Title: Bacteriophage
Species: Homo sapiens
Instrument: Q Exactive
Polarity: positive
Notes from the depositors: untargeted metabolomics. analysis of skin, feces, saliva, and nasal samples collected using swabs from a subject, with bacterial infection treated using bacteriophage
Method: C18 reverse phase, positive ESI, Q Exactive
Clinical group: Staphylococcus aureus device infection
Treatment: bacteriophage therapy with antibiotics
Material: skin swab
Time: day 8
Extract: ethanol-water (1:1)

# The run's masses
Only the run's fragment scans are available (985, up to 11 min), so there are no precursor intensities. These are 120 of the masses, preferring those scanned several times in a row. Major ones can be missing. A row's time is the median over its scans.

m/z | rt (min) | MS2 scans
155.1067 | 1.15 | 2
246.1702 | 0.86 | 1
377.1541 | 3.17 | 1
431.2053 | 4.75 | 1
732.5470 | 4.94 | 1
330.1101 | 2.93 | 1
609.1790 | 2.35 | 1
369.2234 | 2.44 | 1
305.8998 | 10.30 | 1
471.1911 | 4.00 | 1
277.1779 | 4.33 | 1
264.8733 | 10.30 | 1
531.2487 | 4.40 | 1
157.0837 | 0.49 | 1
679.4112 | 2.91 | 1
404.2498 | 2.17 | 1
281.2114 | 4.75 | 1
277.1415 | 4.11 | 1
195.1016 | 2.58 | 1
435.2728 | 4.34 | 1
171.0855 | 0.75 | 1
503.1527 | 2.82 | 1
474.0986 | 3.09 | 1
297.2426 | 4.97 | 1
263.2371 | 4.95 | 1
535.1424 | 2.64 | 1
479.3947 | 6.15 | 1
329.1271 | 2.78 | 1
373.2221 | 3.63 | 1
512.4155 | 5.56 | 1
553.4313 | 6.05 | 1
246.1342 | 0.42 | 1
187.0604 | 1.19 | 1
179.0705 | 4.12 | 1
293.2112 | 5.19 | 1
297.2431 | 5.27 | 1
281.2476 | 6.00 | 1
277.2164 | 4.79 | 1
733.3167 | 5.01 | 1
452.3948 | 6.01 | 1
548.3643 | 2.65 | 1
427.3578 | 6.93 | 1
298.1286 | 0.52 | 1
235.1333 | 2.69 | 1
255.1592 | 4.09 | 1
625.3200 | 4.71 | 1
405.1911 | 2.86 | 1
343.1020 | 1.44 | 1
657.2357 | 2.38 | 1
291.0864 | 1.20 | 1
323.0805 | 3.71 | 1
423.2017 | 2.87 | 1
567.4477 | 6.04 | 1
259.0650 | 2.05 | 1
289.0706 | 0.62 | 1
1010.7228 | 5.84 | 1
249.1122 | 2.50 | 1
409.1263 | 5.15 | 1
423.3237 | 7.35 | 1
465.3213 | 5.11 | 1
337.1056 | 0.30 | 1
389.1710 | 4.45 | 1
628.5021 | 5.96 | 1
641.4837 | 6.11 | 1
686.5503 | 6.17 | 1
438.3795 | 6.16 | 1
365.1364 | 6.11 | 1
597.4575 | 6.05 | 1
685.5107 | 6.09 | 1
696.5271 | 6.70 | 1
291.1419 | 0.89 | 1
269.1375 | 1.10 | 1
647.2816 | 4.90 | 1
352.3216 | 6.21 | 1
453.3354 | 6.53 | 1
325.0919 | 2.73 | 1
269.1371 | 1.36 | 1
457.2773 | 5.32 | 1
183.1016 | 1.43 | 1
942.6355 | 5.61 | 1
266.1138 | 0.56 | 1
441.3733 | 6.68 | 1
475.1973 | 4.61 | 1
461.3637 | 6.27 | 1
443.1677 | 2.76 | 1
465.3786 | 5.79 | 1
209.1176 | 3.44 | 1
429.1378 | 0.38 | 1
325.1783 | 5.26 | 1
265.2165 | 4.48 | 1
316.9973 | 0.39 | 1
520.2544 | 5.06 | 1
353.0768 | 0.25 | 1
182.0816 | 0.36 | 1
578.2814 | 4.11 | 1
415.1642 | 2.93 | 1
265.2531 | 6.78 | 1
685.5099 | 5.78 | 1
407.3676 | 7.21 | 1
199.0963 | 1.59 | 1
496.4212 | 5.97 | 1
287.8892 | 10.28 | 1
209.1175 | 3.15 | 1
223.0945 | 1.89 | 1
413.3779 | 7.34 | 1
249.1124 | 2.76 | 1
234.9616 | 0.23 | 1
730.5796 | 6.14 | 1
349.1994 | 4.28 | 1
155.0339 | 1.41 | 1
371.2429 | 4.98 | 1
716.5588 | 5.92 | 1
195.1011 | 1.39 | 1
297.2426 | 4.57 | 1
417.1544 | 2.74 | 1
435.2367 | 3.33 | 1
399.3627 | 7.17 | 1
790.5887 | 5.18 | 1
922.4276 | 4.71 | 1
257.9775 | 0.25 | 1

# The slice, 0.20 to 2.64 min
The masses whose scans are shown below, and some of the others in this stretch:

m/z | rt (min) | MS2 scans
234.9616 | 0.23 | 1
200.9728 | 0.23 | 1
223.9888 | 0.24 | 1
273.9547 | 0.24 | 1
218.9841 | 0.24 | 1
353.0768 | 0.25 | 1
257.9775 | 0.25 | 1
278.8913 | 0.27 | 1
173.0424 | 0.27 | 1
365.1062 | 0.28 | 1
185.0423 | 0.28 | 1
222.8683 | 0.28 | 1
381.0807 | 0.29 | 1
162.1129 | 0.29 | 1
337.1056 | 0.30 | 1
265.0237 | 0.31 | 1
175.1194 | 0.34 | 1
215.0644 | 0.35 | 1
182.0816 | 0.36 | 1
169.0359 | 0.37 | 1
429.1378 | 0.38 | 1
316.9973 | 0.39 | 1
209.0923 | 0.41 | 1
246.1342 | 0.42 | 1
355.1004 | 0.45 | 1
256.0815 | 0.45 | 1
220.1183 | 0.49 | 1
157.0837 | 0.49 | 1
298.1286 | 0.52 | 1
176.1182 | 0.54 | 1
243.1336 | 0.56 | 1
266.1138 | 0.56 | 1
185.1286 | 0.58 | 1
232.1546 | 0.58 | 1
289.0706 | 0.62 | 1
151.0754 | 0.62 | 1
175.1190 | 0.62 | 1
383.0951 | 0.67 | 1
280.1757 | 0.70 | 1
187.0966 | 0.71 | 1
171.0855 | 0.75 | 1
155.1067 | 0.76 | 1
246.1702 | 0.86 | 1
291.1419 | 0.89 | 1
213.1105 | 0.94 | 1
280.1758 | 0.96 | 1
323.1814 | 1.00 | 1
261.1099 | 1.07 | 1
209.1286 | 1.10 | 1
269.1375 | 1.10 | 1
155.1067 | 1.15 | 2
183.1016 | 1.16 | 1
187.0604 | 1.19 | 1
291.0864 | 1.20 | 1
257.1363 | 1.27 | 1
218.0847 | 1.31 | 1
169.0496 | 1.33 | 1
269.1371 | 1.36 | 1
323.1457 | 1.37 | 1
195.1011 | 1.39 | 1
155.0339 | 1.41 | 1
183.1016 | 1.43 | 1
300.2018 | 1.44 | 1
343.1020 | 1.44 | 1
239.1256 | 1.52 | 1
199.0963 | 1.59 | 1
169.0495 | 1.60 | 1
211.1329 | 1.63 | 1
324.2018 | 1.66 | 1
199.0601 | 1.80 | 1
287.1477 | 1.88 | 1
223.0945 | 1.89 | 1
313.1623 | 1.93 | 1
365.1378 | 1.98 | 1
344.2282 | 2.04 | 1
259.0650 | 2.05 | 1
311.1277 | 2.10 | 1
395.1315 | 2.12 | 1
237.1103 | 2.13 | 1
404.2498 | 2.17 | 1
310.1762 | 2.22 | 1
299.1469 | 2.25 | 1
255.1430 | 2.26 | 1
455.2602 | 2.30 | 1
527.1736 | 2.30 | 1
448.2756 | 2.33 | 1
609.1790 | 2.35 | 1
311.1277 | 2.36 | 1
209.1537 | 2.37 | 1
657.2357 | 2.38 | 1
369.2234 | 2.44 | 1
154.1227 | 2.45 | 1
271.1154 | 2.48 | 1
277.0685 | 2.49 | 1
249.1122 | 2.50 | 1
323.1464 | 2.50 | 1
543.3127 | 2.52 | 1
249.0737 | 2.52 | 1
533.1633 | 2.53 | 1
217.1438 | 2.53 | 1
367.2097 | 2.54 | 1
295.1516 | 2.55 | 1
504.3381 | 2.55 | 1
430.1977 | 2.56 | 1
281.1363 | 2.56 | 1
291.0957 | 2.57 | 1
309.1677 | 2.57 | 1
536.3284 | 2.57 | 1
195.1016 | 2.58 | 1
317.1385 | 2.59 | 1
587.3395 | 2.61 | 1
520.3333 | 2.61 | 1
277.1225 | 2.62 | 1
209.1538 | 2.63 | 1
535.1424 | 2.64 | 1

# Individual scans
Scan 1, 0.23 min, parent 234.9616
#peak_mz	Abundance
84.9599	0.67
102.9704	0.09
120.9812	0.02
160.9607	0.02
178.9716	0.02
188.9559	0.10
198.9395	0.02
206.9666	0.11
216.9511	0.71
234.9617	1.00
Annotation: Likely inorganic or metal-containing ion. (p = 0.80)

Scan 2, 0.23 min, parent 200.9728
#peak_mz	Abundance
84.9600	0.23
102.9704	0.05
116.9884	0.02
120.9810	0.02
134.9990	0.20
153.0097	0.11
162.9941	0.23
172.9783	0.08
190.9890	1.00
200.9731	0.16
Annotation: Probably not a sample metabolite as such: calcium adduct ion, CaC8H3NO3+. (p = 0.93)

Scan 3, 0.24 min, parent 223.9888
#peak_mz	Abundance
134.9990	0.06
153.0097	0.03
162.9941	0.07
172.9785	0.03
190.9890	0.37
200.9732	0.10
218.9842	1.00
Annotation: Likely metal adduct ion. (p = 0.58)

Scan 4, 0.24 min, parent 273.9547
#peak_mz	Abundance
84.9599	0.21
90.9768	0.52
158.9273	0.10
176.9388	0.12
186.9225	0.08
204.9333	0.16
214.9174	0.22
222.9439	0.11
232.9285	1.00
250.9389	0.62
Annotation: Likely inorganic or metal-containing ion. (p = 0.80)

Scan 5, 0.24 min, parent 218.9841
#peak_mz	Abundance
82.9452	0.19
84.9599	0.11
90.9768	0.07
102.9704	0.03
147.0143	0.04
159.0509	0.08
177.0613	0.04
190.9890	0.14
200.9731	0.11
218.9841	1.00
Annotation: Likely inorganic or metal-containing ion. (p = 0.80)

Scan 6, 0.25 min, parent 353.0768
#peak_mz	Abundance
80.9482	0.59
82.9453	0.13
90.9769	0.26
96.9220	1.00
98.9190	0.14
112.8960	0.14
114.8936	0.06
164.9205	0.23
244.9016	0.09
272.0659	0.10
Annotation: Likely inorganic or metal-containing ion. (p = 0.65)

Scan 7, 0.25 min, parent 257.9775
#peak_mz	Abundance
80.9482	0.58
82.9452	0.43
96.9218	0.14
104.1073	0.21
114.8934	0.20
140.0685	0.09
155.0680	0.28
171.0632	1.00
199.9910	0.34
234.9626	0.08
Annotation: Likely inorganic or metal-containing ion. A better scan would help confirm this. (p = 0.78)

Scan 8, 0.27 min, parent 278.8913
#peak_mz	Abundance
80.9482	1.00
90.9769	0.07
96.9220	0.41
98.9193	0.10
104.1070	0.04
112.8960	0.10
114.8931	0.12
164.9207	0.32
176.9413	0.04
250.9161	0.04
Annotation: Likely inorganic or metal-containing ion. (p = 0.80)

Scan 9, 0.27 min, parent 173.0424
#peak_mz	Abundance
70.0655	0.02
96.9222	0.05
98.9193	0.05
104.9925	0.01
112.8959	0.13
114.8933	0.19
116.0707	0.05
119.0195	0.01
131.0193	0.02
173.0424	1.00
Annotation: Not annotated.

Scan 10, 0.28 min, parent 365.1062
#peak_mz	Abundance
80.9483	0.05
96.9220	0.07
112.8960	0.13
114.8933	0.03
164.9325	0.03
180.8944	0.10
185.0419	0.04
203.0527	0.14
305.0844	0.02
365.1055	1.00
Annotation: C12H22NaO11+; most likely C12H22O11 as [M+Na]+. No structure assigned.

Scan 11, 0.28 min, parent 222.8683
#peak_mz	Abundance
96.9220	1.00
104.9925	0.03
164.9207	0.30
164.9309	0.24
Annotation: Likely inorganic or metal-containing ion. (p = 0.80)

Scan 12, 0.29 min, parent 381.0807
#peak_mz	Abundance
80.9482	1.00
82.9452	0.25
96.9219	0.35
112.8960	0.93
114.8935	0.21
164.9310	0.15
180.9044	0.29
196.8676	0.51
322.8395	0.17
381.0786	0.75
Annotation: Comes out with scan 10, and together they fit one molecule, C12H22O11, as [M+Na]+ there and [M+K]+ here. Going by this scan only: Likely inorganic or metal-containing ion. (p = 0.80)

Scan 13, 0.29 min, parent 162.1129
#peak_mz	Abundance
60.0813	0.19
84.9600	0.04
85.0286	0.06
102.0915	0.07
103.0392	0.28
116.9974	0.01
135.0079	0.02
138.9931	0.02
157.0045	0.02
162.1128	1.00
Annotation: Ion formula C7H16NO3+; adduct and structure open. (p = 0.97). Likely class: Organonitrogen compounds. A better scan would help confirm this.
Peak formulas, by exact mass:
60.0813 = C3H10N+ (C4H6O3 lost)
85.0286 = C4H5O2+
102.0915 = C5H12NO+ (C2H4O2 lost)
103.0392 = C4H7O3+ (C3H9N lost)
162.1128 = C7H16NO3+ (precursor)

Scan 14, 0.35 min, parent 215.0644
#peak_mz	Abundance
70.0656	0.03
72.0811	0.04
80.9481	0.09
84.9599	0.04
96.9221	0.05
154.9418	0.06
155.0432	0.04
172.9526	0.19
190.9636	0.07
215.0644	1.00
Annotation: Neutral losses: C2H4O2 to 155.0432.

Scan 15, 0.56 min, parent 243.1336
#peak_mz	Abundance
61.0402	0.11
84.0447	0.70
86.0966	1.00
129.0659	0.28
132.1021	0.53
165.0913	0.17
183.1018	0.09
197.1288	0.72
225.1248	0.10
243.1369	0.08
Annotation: C11H19N2O4+; most likely C11H18N2O4 as [M+H]+. No structure assigned. (p = 0.81).
Peak formulas, by exact mass:
84.0447 = C4H6NO+ (C7H13NO3 lost)
86.0966 = C5H12N+ (C6H7NO4 lost)
129.0659 = C5H9N2O2+ (C6H10O2 lost)
132.1021 = C6H14NO2+ (C5H5NO2 lost)
165.0913 = C10H13O2+ (CH6N2O2 lost)
183.1018 = C10H15O3+ (CH4N2O lost)
197.1288 = C10H17N2O2+ (CH2O2 lost)
225.1248 = C11H17N2O3+ (H2O lost)
243.1369 = C11H19N2O4+ (precursor)
Possible structures for C11H18N2O4 [M+H]+ (probability):
3-(5-butan-2-yl-3,6-dioxopiperazin-2-yl)propanoic acid, CCC(C)C1NC(=O)C(CCC(=O)O)NC1=O: 4%
PyroglutamylIsoleucine, CCC(C)C(NC(=O)C1CCC(=O)N1)C(=O)O: 4%
Pyroglutamylleucine, CC(C)CC(NC(=O)C1CCC(=O)N1)C(=O)O: 4%
none of these: 88%

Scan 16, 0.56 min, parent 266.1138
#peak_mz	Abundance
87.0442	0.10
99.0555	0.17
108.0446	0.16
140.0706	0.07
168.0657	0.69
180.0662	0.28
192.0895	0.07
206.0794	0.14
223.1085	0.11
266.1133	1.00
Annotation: Best ion formula, uncertain: C12H16N3O4+. Another ion of the same compound would help confirm this. (p = 0.52).
Peak formulas, by exact mass:
87.0442 = C4H7O2+ (C8H9N3O2 lost)
99.0555 = C4H7N2O+ (C8H9NO3 lost)
108.0446 = C6H6NO+ (C6H10N2O3 lost)
140.0706 = C7H10NO2+ (C5H6N2O2 lost)
168.0657 = C8H10NO3+ (C4H6N2O lost)
180.0662 = C9H10NO3+ (C3H6N2O lost)
192.0895 = C10H12N2O2+•
223.1085 = C11H15N2O3+ (HNCO lost)
266.1133 = C12H16N3O4+ (precursor)

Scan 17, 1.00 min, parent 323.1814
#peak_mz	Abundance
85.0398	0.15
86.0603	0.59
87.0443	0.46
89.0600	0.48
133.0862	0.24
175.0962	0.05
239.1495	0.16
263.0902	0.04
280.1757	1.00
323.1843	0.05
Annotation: Tentative formulas, best first: C13H27N2O7+, score 0.85. Under C13H27N2O7+: fragments: 280.1757 C12H26NO6+, 239.1495 C10H23O6+, 175.0962 C8H15O4+, 133.0862 C6H13O3+, 89.0600 C4H9O2+, 87.0443 C4H7O2+, 86.0603 C4H8NO+, 85.0398 C3H5N2O+. Neutral losses: HNCO to 280.1757.

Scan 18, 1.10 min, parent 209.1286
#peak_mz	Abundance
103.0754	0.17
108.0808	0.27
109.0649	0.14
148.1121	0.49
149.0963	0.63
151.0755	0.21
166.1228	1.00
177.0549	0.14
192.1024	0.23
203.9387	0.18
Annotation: Best ion formula, uncertain: C11H17N2O2+. (p = 0.89).
Peak formulas, by exact mass:
103.0754 = C5H11O2+ (C6H6N2 lost)
108.0808 = C7H10N+ (C4H7NO2 lost)
109.0649 = C7H9O+ (C4H8N2O lost)
148.1121 = C10H14N+ (CH3NO2 lost)
149.0963 = C10H13O+ (CH4N2O lost)
151.0755 = C9H11O2+ (C2H6N2 lost)
166.1228 = C10H16NO+ (HNCO lost)
192.1024 = C11H14NO2+ (NH3 lost)

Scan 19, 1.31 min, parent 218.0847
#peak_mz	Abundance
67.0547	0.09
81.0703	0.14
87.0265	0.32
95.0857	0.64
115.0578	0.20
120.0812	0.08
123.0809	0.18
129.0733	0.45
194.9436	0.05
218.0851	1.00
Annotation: Ion formula C9H16NO3S+; adduct and structure open. (p = 0.99).
Peak formulas, by exact mass:
67.0547 = C5H7+ (C4H9NO3S lost)
81.0703 = C6H9+ (C3H7NO3S lost)
87.0265 = C4H7S+ (C5H9NO3 lost)
95.0857 = C7H11+ (C2H5NO3S lost)
115.0578 = C6H11S+ (C3H5NO3 lost)
120.0812 = C8H10N+
123.0809 = C8H11O+ (CH5NO2S lost)
129.0733 = C7H13S+ (C2H3NO3 lost)
218.0851 = C9H16NO3S+ (precursor)

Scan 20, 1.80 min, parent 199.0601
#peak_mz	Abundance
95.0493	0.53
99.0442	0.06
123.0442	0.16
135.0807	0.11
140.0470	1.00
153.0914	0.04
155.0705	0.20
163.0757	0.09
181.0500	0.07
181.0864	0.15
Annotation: Likely Syringic acid, COc1cc(C(=O)O)cc(OC)c1O (C9H10O5, [M+H]+). (p = 0.79).
Peak formulas, by exact mass:
95.0493 = C6H7O+ (C3H4O4 lost)
99.0442 = C5H7O2+ (C4H4O3 lost)
123.0442 = C7H7O2+ (C2H4O3 lost)
140.0470 = C7H8O3+•
155.0705 = C8H11O3+ (CO2 lost)
181.0500 = C9H9O4+ (H2O lost)
Possible structures for C9H10O5 [M+H]+ (probability):
Syringic acid, COc1cc(C(=O)O)cc(OC)c1O: 79%
none of these: 21%

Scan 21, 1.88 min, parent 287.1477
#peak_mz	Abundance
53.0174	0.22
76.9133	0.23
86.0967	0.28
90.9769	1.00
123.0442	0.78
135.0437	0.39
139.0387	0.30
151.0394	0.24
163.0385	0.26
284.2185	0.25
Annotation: By mass alone: 123.0442 C7H7O2+, 86.0967 C5H12N+. Commonly read as 86.0967 (leucine or isoleucine immonium), though other structures fit.

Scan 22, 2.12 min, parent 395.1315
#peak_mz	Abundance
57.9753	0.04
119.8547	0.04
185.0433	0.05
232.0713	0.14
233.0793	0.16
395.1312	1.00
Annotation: [M+Na]+ of C17H24O9; a weak lead is Syringin, COc1cc(C=CCO)cc(OC)c1OC1OC(CO)C(O)C(O)C1O or something close to it. (p = 0.63).
Peak formulas, by exact mass:
185.0433 = C6H10NaO5+
232.0713 = C11H13NaO4+•
233.0793 = C11H14NaO4+ (C6H10O5 lost)
395.1312 = C17H24NaO9+ (precursor)
Possible structures for C17H24O9 [M+Na]+ (probability):
Syringin, COc1cc(C=CCO)cc(OC)c1OC1OC(CO)C(O)C(O)C1O: 38%
COc1cc(C=CCO)cc(CO)c1OC1OC(CO)C(O)C(O)C1O: 8%
COc1cc(C=CCO)c(OC)c(OC2OC(CO)C(O)C(O)C2O)c1: 7%
COc1ccc(C=CCO)c(OC)c1OC1OC(CO)C(O)C(O)C1O: 6%
none of these: 41%

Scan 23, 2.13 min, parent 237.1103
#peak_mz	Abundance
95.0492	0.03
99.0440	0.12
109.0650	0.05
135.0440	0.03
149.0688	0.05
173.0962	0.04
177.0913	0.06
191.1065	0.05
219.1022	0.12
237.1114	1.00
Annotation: Ion formula C11H18NaO4+; adduct and structure open. Another ion of the same compound would help confirm this. (p = 0.90).
Peak formulas, by exact mass:
95.0492 = C6H7O+ (C5H11NaO3 lost)
99.0440 = C5H7O2+ (C6H11NaO2 lost)
109.0650 = C7H9O+ (C4H9NaO3 lost)
135.0440 = C8H7O2+
177.0913 = C11H13O2+
237.1114 = C11H18NaO4+ (precursor)

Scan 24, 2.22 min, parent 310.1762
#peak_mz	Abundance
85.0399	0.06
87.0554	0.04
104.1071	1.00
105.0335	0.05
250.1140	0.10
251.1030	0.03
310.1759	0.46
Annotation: Formula C15H23N3O4 ([M+H]+), rings plus double bonds: 6. No structure assigned.
Peak formulas, by exact mass:
85.0399 = C3H5N2O+
104.1071 = C5H14NO+
105.0335 = C7H5O+
310.1759 = C15H24N3O4+ (precursor)

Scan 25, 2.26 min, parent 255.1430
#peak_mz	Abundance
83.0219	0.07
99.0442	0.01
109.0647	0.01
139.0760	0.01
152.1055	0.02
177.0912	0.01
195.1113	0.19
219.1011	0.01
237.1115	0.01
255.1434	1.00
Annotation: By mass alone: 139.0760 C8H11O2+, 109.0647 C7H9O+, 99.0442 C5H7O2+.

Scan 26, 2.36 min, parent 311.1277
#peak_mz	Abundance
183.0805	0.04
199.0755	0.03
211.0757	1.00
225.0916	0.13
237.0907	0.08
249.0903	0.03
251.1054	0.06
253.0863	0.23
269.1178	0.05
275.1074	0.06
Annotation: C19H19O4+; most likely C19H18O4 as [M+H]+. No structure assigned. (p = 0.80).
Peak formulas, by exact mass:
211.0757 = C14H11O2+ (C5H8O2 lost)
225.0916 = C15H13O2+ (C4H6O2 lost)
237.0907 = C16H13O2+ (C3H6O2 lost)
253.0863 = C16H13O3+ (C3H6O lost)
269.1178 = C17H17O3+ (C2H2O lost)
275.1074 = C19H15O2+ (2 H2O lost)
Possible structures for C19H18O4 [M+H]+ (probability):
O=C1CCc2ccc(O)c(c2)-c2cc(ccc2O)CCC(=O)C1 (in silico): 11%
O=C1C=CC(O)Cc2ccc(O)c(c2)-c2cc(ccc2O)CC1: 6%
none of these: 83%

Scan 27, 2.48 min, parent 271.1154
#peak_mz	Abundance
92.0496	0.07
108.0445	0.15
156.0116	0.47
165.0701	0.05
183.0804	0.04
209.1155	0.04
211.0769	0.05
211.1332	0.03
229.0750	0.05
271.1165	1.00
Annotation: By mass alone: 108.0445 C6H6NO+, 92.0496 C6H6N+.

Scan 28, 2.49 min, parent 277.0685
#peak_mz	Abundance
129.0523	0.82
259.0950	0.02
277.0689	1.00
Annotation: [M+Na]+ of C12H14O6; best candidate, uncertain: 2-[2-(2-hydroxyethoxy)ethoxycarbonyl]benzoic acid, O=C(O)c1ccccc1C(=O)OCCOCCO. (p = 0.56). Likely class: Benzene and substituted derivatives.
Peak formulas, by exact mass:
129.0523 = C4H10NaO3+ (C8H4O3 lost)
277.0689 = C12H14NaO6+ (precursor)
Possible structures for C12H14O6 [M+Na]+ (probability):
2-[2-(2-hydroxyethoxy)ethoxycarbonyl]benzoic acid, O=C(O)c1ccccc1C(=O)OCCOCCO: 56%
none of these: 44%

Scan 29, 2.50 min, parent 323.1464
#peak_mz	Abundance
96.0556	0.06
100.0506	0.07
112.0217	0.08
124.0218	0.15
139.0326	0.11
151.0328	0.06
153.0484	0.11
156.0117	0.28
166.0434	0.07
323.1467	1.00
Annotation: Best ion formula, uncertain: C15H24NaO6+. A better scan would help confirm this.

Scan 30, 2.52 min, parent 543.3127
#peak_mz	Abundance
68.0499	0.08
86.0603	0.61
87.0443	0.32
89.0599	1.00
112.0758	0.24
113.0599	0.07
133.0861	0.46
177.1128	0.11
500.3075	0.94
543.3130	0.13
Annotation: Tentative formulas, best first: C23H47N2O12+, score 0.37. Neutral losses: HNCO to 500.3075. By mass alone: 133.0861 C6H13O3+, 113.0599 C6H9O2+, 112.0758 C6H10NO+, 89.0599 C4H9O2+, 87.0443 C4H7O2+, 86.0603 C4H8NO+, 68.0499 C4H6N+. Commonly read as 133.0861 (polyethylene glycol unit), 89.0599 (polyethylene glycol unit), though other structures fit.

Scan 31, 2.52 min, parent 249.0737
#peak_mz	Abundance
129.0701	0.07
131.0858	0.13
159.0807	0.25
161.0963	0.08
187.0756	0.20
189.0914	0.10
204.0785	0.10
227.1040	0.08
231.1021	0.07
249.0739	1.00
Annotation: Best ion formula, uncertain: C11H14NaO5+. Another ion of the same compound would help confirm this.

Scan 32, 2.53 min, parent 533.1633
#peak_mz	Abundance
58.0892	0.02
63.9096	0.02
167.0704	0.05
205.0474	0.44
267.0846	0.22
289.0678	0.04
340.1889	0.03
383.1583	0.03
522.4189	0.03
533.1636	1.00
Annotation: C24H30NaO12+; most likely C24H30O12 as [M+Na]+. No structure assigned. (p = 0.94).
Peak formulas, by exact mass:
167.0704 = C9H11O3+
205.0474 = C9H10NaO4+
267.0846 = C11H16NaO6+
289.0678 = C13H14NaO6+
533.1636 = C24H30NaO12+ (precursor)
Possible structures for C24H30O12 [M+Na]+ (probability):
COc1cc(C(O)C(O)CO)cc(OC)c1OC1OC(COC(=O)c2ccccc2)C(O)C(O)C1O (in silico): 15%
none of these: 85%

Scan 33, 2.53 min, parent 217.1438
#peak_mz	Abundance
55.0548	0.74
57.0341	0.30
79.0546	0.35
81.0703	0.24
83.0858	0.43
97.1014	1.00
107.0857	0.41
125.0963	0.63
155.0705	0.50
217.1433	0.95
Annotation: A weak lead: MG 8:0;O, C11H22O5, [M+H-H2O]+. (p = 0.78).
Peak formulas, by exact mass:
55.0548 = C4H7+ (C7H14O4 lost)
57.0341 = C3H5O+ (C8H16O3 lost)
79.0546 = C6H7+
81.0703 = C6H9+ (C5H12O4 lost)
83.0858 = C6H11+ (C5H10O4 lost)
97.1014 = C7H13+ (C4H8O4 lost)
107.0857 = C8H11+
125.0963 = C8H13O+ (C3H8O3 lost)
155.0705 = C8H11O3+
217.1433 = C11H21O4+ (precursor)

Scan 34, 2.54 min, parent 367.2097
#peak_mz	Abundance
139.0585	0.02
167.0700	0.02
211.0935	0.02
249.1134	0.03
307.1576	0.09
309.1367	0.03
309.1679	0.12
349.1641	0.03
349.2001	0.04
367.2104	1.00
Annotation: Neutral losses: H2O to 349.2001.

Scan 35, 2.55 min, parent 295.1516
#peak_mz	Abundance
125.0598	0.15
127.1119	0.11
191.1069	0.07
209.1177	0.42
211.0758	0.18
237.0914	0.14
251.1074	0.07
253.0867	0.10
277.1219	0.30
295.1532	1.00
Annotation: Ion formula C14H24NaO5+; adduct and structure open. Another ion of the same compound would help confirm this. (p = 0.94).
Peak formulas, by exact mass:
125.0598 = C7H9O2+ (C7H15NaO3 lost)
127.1119 = C8H15O+ (C6H9NaO4 lost)
191.1069 = C12H15O2+
209.1177 = C12H17O3+
295.1532 = C14H24NaO5+ (precursor)

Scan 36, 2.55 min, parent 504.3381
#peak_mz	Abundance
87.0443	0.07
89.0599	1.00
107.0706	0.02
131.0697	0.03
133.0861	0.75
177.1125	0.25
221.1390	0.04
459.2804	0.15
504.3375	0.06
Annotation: [M+NH4]+ of C22H46O11; best candidate, uncertain: CCOCCOCCOCCOCCOCCOCCOCCOCCOCCOCCO. (p = 0.64).
Peak formulas, by exact mass:
87.0443 = C4H7O2+
89.0599 = C4H9O2+
133.0861 = C6H13O3+
177.1125 = C8H17O4+
459.2804 = C20H43O11+ (C2H7N lost)
504.3375 = C22H50NO11+ (precursor)
Possible structures for C22H46O11 [M+NH4]+ (probability):
CCOCCOCCOCCOCCOCCOCCOCCOCCOCCOCCO: 64%
OCCOCCOCCOCCOCCCCOCCOCCOCCOCCOCCO: 3%
none of these: 33%

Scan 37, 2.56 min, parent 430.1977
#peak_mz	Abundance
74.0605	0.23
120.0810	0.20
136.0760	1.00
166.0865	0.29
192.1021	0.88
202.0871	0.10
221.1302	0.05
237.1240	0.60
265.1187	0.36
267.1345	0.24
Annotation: Likely Tyr-Thr-Phe, CC(O)C(NC(=O)C(N)Cc1ccc(O)cc1)C(=O)NC(Cc1ccccc1)C(=O)O or a close isomer (C22H27N3O6, [M+H]+). (p = 0.76).
Peak formulas, by exact mass:
74.0605 = C3H8NO+
120.0810 = C8H10N+
136.0760 = C8H10NO+
166.0865 = C9H12NO2+
192.1021 = C11H14NO2+
202.0871 = C12H12NO2+
237.1240 = C12H17N2O3+ (C10H11NO3 lost)
265.1187 = C13H17N2O4+ (C9H11NO2 lost)
267.1345 = C13H19N2O4+ (C9H9NO2 lost)

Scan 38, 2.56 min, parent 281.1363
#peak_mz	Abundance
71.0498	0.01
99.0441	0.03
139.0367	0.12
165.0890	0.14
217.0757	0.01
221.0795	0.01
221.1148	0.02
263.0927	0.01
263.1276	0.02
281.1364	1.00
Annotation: C13H22NaO5+; most likely C13H22O5 as [M+Na]+. No structure assigned. (p = 0.72).
Peak formulas, by exact mass:
71.0498 = C4H7O+
99.0441 = C5H7O2+ (C8H15NaO3 lost)
139.0367 = C5H8NaO3+ (C8H14O2 lost)
165.0890 = C8H14NaO2+ (C5H8O3 lost)
221.0795 = C10H14NaO4+ (C3H8O lost)
221.1148 = C11H18NaO3+ (C2H4O2 lost)
281.1364 = C13H22NaO5+ (precursor)

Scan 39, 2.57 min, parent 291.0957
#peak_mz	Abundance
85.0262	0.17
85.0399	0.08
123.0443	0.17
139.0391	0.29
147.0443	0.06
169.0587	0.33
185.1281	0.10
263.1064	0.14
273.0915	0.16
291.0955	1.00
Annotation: C12H16N2NaO5+; most likely C12H16N2O5 as [M+Na]+. No structure assigned. (p = 0.83).
Peak formulas, by exact mass:
85.0262 = C2H6NaO2+
85.0399 = C3H5N2O+
123.0443 = C7H7O2+ (C5H9N2NaO3 lost)
139.0391 = C7H7O3+ (C5H9N2NaO2 lost)
147.0443 = C9H7O2+ (C3H9N2NaO3 lost)
169.0587 = C5H10N2NaO3+ (C7H6O2 lost)
291.0955 = C12H16N2NaO5+ (precursor)

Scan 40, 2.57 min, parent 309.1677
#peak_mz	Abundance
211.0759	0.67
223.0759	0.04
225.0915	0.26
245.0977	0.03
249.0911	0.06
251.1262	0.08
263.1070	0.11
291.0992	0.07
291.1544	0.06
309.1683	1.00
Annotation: Best ion formula, uncertain: C15H26NaO5+. A better scan would help confirm this.

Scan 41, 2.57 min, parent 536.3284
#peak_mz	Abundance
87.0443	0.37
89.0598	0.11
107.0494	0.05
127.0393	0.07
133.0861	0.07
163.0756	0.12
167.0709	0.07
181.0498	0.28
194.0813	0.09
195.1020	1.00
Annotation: C22H50NO13+; most likely C22H46O13 as [M+NH4]+. No structure assigned. A better scan would help confirm this. (p = 0.77).
Peak formulas, by exact mass:
87.0443 = C4H7O2+
89.0598 = C4H9O2+
107.0494 = C7H7O+
127.0393 = C6H7O3+
133.0861 = C6H13O3+
163.0756 = C10H11O2+
167.0709 = C9H11O3+
181.0498 = C9H9O4+
194.0813 = C10H12NO3+
195.1020 = C11H15O3+

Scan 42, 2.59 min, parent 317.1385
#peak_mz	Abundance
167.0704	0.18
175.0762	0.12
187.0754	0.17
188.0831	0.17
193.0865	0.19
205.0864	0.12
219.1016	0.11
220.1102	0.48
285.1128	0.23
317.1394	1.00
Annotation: The ion is best explained as C18H21O5+.
Peak formulas, by exact mass:
167.0704 = C9H11O3+ (C9H10O2 lost)
175.0762 = C11H11O2+ (C7H10O3 lost)
187.0754 = C12H11O2+ (C6H10O3 lost)
188.0831 = C12H12O2+•
193.0865 = C11H13O3+ (C7H8O2 lost)
205.0864 = C12H13O3+ (C6H8O2 lost)
219.1016 = C13H15O3+ (C5H6O2 lost)
220.1102 = C13H16O3+•
285.1128 = C17H17O4+ (CH4O lost)
317.1394 = C18H21O5+ (precursor)

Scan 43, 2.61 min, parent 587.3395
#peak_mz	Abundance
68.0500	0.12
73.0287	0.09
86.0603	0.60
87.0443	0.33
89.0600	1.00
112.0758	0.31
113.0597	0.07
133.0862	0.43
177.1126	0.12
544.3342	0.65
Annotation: Neutral losses: HNCO to 544.3342. By mass alone: 133.0862 C6H13O3+, 113.0597 C6H9O2+, 112.0758 C6H10NO+, 89.0600 C4H9O2+, 87.0443 C4H7O2+, 86.0603 C4H8NO+, 73.0287 C3H5O2+, 68.0500 C4H6N+. Commonly read as 133.0862 (polyethylene glycol unit), 89.0600 (polyethylene glycol unit), though other structures fit.

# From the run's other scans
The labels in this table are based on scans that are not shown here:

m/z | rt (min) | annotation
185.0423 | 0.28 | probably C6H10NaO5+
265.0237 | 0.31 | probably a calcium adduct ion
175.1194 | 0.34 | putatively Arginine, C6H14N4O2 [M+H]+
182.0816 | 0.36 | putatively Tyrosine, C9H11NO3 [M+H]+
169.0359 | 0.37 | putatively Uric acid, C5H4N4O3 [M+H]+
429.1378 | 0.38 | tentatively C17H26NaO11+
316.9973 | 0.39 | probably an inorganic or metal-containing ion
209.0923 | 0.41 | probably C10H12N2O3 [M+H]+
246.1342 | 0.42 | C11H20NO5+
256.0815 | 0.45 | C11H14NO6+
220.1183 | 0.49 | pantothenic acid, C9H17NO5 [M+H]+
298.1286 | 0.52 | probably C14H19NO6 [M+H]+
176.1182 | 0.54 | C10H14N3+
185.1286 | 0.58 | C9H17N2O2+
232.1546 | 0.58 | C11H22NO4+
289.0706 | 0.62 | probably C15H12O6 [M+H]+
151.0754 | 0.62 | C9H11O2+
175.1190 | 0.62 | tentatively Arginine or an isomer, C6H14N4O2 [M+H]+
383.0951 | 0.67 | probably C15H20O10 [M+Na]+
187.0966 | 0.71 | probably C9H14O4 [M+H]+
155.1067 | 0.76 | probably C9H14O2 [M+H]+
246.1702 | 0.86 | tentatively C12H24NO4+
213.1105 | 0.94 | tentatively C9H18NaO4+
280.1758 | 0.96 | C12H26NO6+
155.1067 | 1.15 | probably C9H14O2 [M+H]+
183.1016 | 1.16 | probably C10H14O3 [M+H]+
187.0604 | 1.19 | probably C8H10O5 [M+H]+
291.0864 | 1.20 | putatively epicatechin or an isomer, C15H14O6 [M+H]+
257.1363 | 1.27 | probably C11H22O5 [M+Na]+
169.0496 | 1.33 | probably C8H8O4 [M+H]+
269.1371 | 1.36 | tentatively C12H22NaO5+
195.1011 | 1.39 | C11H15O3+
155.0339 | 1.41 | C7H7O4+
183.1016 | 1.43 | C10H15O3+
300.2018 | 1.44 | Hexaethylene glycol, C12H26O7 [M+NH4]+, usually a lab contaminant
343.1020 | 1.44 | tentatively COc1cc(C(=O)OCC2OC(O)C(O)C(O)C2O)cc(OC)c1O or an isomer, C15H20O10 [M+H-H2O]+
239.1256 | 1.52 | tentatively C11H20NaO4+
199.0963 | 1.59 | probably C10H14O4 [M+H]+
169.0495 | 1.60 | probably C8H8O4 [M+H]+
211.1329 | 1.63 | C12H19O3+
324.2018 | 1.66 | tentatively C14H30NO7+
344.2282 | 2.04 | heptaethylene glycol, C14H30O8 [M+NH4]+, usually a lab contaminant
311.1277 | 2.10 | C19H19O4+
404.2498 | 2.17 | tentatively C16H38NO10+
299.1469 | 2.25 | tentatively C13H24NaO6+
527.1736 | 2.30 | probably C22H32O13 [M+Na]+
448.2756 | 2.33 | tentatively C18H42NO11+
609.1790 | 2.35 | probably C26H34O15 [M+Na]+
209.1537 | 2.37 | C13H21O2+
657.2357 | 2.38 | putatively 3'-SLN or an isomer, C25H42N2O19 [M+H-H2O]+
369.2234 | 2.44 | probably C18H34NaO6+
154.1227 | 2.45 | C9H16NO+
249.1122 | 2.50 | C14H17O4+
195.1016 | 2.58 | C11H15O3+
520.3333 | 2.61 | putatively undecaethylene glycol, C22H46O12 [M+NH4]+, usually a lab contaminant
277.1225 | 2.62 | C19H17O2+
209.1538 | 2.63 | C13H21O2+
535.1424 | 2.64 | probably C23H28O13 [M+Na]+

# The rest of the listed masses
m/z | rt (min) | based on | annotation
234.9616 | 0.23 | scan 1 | probably an inorganic or metal-containing ion
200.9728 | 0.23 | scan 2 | probably a calcium adduct ion
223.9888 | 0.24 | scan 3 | probably a metal adduct ion
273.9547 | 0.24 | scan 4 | probably an inorganic or metal-containing ion
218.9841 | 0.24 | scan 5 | probably an inorganic or metal-containing ion
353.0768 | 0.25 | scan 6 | probably an inorganic or metal-containing ion
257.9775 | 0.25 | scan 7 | probably an inorganic or metal-containing ion
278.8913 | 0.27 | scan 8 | probably an inorganic or metal-containing ion
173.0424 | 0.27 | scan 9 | not assigned
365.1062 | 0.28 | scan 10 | probably C12H22O11 [M+Na]+
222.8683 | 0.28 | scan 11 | probably an inorganic or metal-containing ion
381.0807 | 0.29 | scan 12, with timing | probably [M+K]+ of the molecule that gives 365.1062 (C12H22O11)
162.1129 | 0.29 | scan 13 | probably C7H16NO3+
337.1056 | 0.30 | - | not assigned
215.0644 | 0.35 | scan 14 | not assigned
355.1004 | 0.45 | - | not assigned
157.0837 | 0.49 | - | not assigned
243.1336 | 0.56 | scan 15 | probably C11H18N2O4 [M+H]+
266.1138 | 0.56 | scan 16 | tentatively C12H16N3O4+
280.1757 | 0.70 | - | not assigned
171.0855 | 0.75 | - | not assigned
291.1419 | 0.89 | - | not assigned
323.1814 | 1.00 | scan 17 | not assigned
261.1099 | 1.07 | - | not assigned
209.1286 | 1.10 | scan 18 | tentatively C11H17N2O2+
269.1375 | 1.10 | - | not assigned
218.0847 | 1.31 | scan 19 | C9H16NO3S+
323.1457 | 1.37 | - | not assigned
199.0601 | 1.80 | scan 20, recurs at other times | likely Syringic acid, C9H10O5 [M+H]+ (perhaps background, or a peak's tail)
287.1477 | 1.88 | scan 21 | not assigned
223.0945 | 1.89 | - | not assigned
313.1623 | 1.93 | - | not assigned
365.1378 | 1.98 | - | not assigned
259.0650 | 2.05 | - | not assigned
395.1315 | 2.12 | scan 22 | tentatively Syringin or an isomer, C17H24O9 [M+Na]+
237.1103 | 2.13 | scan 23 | probably C11H18NaO4+
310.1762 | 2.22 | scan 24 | probably C15H23N3O4 [M+H]+
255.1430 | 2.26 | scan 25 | not assigned
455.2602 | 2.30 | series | probably an ethoxylated polymer, in a series with steps of C2H4O
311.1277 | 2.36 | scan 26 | probably C19H18O4 [M+H]+
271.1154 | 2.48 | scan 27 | not assigned
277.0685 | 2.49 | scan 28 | tentatively 2-[2-(2-hydroxyethoxy)ethoxycarbonyl]benzoic acid, C12H14O6 [M+Na]+, usually a lab contaminant
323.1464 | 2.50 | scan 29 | tentatively C15H24NaO6+
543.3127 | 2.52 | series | probably an ethoxylated polymer, in a series with steps of C2H4O
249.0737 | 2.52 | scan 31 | tentatively C11H14NaO5+
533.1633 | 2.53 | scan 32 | probably C24H30O12 [M+Na]+
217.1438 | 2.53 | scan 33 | tentatively MG 8:0;O, C11H22O5 [M+H-H2O]+
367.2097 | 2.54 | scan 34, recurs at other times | not assigned (perhaps background, or a peak's tail)
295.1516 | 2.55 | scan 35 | probably C14H24NaO5+
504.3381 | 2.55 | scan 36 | tentatively CCOCCOCCOCCOCCOCCOCCOCCOCCOCCOCCO, C22H46O11 [M+NH4]+, usually a lab contaminant
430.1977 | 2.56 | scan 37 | likely Tyr-Thr-Phe or an isomer, C22H27N3O6 [M+H]+
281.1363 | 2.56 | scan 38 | probably C13H22O5 [M+Na]+
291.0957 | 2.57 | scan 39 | probably C12H16N2O5 [M+Na]+
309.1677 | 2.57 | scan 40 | tentatively C15H26NaO5+
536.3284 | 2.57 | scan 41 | probably C22H46O13 [M+NH4]+
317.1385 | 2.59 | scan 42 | C18H21O5+
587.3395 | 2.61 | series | probably an ethoxylated polymer, in a series with steps of C2H4O

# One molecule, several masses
- At 0.28 min, 2 masses probably come from one molecule, C12H22O11: 365.1062 [M+Na]+ and 381.0807 [M+K]+.